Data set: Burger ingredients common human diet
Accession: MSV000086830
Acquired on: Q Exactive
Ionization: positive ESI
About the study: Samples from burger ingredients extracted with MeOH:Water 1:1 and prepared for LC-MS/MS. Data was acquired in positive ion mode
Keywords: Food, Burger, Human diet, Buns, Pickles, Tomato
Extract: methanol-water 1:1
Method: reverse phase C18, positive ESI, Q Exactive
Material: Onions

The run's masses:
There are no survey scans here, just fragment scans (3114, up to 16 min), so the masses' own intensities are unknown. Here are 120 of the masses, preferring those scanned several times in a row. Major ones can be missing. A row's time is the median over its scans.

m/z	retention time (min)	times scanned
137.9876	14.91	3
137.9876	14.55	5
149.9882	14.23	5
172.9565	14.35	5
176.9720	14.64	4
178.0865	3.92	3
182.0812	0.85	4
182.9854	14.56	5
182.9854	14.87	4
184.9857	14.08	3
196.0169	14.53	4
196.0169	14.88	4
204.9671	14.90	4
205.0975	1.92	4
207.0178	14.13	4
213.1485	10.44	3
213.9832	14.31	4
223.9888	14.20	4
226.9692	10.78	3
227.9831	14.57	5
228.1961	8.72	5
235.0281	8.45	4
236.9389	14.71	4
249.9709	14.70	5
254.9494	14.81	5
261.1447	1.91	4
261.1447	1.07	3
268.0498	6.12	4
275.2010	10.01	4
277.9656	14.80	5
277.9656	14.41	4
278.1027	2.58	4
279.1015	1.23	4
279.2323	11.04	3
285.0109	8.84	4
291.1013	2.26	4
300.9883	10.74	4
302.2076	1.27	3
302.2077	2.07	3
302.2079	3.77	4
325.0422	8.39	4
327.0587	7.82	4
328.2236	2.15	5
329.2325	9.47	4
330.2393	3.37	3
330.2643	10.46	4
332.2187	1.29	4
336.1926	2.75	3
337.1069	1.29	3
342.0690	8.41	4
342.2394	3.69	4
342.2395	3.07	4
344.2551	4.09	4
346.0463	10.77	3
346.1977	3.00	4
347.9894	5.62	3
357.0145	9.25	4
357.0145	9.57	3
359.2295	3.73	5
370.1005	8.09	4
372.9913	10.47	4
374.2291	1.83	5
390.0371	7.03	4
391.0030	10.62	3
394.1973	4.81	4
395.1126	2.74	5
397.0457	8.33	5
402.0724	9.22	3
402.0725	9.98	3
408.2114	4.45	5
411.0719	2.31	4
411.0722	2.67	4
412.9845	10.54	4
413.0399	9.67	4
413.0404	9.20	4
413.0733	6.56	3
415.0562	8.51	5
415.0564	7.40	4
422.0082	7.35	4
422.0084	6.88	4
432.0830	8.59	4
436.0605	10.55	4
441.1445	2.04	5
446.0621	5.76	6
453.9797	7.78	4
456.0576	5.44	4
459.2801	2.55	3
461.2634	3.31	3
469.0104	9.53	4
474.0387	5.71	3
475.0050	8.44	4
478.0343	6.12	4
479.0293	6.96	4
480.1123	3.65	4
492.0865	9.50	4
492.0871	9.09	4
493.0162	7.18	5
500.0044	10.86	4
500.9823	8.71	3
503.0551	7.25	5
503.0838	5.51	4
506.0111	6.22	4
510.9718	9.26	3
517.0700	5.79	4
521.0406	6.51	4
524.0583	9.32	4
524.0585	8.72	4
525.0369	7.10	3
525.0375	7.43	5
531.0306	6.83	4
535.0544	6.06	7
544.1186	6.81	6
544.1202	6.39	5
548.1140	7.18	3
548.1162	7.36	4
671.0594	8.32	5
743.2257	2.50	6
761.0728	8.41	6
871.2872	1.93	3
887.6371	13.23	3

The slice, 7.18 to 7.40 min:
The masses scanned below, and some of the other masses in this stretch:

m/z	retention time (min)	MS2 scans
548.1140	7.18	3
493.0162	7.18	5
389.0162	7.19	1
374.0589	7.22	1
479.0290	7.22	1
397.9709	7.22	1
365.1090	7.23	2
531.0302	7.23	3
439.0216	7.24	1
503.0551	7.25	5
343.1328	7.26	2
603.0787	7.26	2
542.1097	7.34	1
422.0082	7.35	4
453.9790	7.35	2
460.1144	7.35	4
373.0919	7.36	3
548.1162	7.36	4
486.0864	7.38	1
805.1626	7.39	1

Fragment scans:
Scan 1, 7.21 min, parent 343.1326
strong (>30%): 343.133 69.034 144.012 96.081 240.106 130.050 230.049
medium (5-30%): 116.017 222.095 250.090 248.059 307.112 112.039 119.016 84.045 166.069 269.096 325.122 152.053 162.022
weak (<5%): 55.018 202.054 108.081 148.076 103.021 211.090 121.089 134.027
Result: Ion formula probably C15H23N2O5S+. Likely class: Carboxylic acids and derivatives.
Assigned peaks: m/z 55.018 C3H3O+; m/z 69.034 C4H5O+; m/z 84.045 C4H6NO+; m/z 96.081 C6H10N+; m/z 108.081 C7H10N+; m/z 112.039 C5H6NO2+; m/z 116.017 C4H6NOS+; m/z 119.016 C4H7O2S+; m/z 130.050 C5H8NO3+; m/z 144.012 C5H6NO2S+ (C10H17NO3 lost); m/z 152.053 C8H10NS+ (C7H13NO5 lost); m/z 162.022 C5H8NO3S+ (C10H15NO2 lost); m/z 166.069 C9H12NS+ (C6H11NO5 lost); m/z 202.054 C8H12NO3S+ (C7H11NO2 lost); m/z 222.095 C12H16NOS+ (C3H7NO4 lost); m/z 230.049 C9H12NO4S+ (C6H11NO lost); m/z 240.106 C12H18NO2S+ (C3H5NO3 lost); m/z 248.059 C9H14NO5S+ (C6H9N lost); m/z 250.090 C13H16NO2S+ (C2H7NO3 lost); m/z 269.096 C12H17N2O3S+ (C3H6O2 lost); m/z 307.112 C15H19N2O3S+ (2 H2O lost); m/z 325.122 C15H21N2O4S+ (H2O lost); m/z 343.133 precursor

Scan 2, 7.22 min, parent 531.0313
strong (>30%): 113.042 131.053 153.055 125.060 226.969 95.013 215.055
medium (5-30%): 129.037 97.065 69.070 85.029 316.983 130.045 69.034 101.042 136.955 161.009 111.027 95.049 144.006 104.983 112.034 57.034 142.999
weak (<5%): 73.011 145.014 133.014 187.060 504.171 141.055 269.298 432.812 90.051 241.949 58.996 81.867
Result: By mass alone: 153.055 C8H9O3+, 125.060 C7H9O2+, 97.065 C6H9O+, 95.049 C6H7O+, 95.013 C5H3O2+, 85.029 C4H5O2+, 69.070 C5H9+, 69.034 C4H5O+, 57.034 C3H5O+. Formula: undetermined. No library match.

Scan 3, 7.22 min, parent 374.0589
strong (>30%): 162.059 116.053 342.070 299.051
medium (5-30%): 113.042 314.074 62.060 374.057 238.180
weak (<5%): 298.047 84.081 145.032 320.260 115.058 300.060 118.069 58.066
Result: By mass alone: 62.060 C2H8NO+. Formula: undetermined. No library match.

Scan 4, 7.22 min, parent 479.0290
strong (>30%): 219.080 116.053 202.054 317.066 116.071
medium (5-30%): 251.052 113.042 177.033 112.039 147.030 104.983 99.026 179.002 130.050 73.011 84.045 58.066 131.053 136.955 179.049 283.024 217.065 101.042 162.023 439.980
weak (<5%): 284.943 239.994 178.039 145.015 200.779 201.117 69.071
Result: By mass alone: 130.050 C5H8NO3+, 116.071 C5H10NO2+, 112.039 C5H6NO2+, 84.045 C4H6NO+, 58.066 C3H8N+. Formula: undetermined. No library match.

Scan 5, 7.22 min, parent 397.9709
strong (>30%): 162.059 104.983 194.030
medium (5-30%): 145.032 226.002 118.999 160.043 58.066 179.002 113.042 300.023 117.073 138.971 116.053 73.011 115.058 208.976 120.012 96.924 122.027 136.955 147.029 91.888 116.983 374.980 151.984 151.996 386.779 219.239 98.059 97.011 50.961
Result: By mass alone: 147.029 C5H7O5+, 58.066 C3H8N+. Formula: undetermined. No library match.

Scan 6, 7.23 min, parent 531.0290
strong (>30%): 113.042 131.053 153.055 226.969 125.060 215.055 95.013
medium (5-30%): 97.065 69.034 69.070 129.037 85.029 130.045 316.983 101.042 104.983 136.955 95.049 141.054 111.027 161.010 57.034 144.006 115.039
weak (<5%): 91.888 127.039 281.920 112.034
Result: By mass alone: 153.055 C8H9O3+, 125.060 C7H9O2+, 115.039 C5H7O3+, 97.065 C6H9O+, 95.049 C6H7O+, 95.013 C5H3O2+, 85.029 C4H5O2+, 69.070 C5H9+, 69.034 C4H5O+, 57.034 C3H5O+. Formula: undetermined. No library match.

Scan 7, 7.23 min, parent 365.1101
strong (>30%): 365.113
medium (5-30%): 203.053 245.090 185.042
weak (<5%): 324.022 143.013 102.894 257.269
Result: Ranked ion formulas (unconfirmed): C16H21N4O2S2+, score 0.15. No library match.

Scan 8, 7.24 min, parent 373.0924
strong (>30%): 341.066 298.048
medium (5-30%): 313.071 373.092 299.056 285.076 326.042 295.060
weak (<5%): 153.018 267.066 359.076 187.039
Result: Ion C19H17O8+, likely [M+H]+ of C19H16O8; structure open.
Assigned peaks: m/z 153.018 C7H5O4+; m/z 285.076 C16H13O5+ (C3H4O3 lost); m/z 295.060 C17H11O5+ (C2H6O3 lost); m/z 298.048 C16H10O6+•; m/z 299.056 C16H11O6+ (C3H6O2 lost); m/z 313.071 C17H13O6+ (C2H4O2 lost); m/z 341.066 C18H13O7+ (CH4O lost); m/z 373.092 precursor

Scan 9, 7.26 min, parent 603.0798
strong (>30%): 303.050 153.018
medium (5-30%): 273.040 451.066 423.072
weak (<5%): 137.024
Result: Ion formula probably C30H19O14+.
Assigned peaks: m/z 153.018 C7H5O4+; m/z 273.040 C14H9O6+; m/z 303.050 C15H11O7+; m/z 423.072 C22H15O9+ (C8H4O5 lost); m/z 451.066 C23H15O10+ (C7H4O4 lost)
Candidates for C30H18O14 [M+H]+, with the chance of each: O=C1c2c(O)cc(O)cc2OC2(c3ccc(O)c(O)c3)Oc3ccc(-c4oc5cc(O)cc(O)c5c(=O)c4O)cc3OC12O (0.43); O=C1c2c(O)cc(O)cc2OC2(c3ccc(O)c(O)c3)Oc3cc(-c4oc5cc(O)cc(O)c5c(=O)c4O)ccc3OC12O (0.09); none of these (0.48)

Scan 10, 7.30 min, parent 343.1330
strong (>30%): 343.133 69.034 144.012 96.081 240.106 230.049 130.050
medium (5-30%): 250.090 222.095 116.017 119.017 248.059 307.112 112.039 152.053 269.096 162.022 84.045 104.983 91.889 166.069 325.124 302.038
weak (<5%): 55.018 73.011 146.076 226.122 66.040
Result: Ion formula probably C15H23N2O5S+.
Assigned peaks: m/z 55.018 C3H3O+; m/z 69.034 C4H5O+; m/z 73.011 C3H5S+; m/z 84.045 C4H6NO+; m/z 96.081 C6H10N+; m/z 112.039 C5H6NO2+; m/z 116.017 C4H6NOS+; m/z 119.017 C4H7O2S+; m/z 130.050 C5H8NO3+; m/z 144.012 C5H6NO2S+ (C10H17NO3 lost); m/z 152.053 C8H10NS+ (C7H13NO5 lost); m/z 162.022 C5H8NO3S+ (C10H15NO2 lost); m/z 166.069 C9H12NS+ (C6H11NO5 lost); m/z 222.095 C12H16NOS+ (C3H7NO4 lost); m/z 230.049 C9H12NO4S+ (C6H11NO lost); m/z 240.106 C12H18NO2S+ (C3H5NO3 lost); m/z 248.059 C9H14NO5S+ (C6H9N lost); m/z 250.090 C13H16NO2S+ (C2H7NO3 lost); m/z 269.096 C12H17N2O3S+ (C3H6O2 lost); m/z 307.112 C15H19N2O3S+ (2 H2O lost); m/z 343.133 precursor

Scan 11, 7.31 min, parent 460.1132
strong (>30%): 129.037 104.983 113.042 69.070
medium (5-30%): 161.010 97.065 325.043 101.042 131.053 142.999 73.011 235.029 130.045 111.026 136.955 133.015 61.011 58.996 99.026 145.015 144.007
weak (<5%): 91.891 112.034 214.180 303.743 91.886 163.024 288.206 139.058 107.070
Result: By mass alone: 97.065 C6H9O+, 69.070 C5H9+. Formula: undetermined. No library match.

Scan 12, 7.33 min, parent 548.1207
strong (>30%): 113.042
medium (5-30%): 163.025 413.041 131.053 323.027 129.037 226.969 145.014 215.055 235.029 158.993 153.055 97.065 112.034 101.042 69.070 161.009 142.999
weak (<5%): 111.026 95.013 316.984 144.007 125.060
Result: By mass alone: 153.055 C8H9O3+, 97.065 C6H9O+, 69.070 C5H9+. Formula: undetermined. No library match.

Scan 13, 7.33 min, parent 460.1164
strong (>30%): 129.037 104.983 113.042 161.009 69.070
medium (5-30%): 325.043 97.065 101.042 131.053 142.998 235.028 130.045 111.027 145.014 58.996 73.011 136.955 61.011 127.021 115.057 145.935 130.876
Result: By mass alone: 145.014 C5H5O5+, 142.998 C5H3O5+, 97.065 C6H9O+, 69.070 C5H9+. Formula: undetermined. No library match.

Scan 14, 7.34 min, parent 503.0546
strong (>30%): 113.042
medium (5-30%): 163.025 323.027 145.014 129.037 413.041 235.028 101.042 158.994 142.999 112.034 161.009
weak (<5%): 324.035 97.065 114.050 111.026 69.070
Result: Ranked ion formulas (unconfirmed): C17H19N4O10S2+, score 0.15. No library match.

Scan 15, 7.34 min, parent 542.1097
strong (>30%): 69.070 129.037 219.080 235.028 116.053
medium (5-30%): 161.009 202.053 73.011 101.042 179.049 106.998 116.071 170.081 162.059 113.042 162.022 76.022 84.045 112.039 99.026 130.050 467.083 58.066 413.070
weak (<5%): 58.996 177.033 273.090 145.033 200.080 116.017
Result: By mass alone: 170.081 C8H12NO3+, 130.050 C5H8NO3+, 116.071 C5H10NO2+, 112.039 C5H6NO2+, 84.045 C4H6NO+, 69.070 C5H9+, 58.066 C3H8N+. Ranked ion formulas (unconfirmed): C24H25NNaO10S+, score 0.34. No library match.

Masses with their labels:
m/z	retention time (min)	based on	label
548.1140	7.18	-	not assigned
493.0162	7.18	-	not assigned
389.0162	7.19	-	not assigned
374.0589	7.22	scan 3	not assigned
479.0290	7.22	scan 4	not assigned
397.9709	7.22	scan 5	not assigned
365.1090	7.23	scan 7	not assigned
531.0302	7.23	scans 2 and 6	not assigned
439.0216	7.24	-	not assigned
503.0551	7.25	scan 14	not assigned
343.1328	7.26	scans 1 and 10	tentatively C15H23N2O5S+
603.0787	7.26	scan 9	tentatively C30H19O14+
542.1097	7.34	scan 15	not assigned
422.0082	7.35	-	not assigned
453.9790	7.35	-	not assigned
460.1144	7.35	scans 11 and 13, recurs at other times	not assigned (perhaps background, or a peak's tail)
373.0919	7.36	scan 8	probably C19H16O8 [M+H]+
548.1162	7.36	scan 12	not assigned
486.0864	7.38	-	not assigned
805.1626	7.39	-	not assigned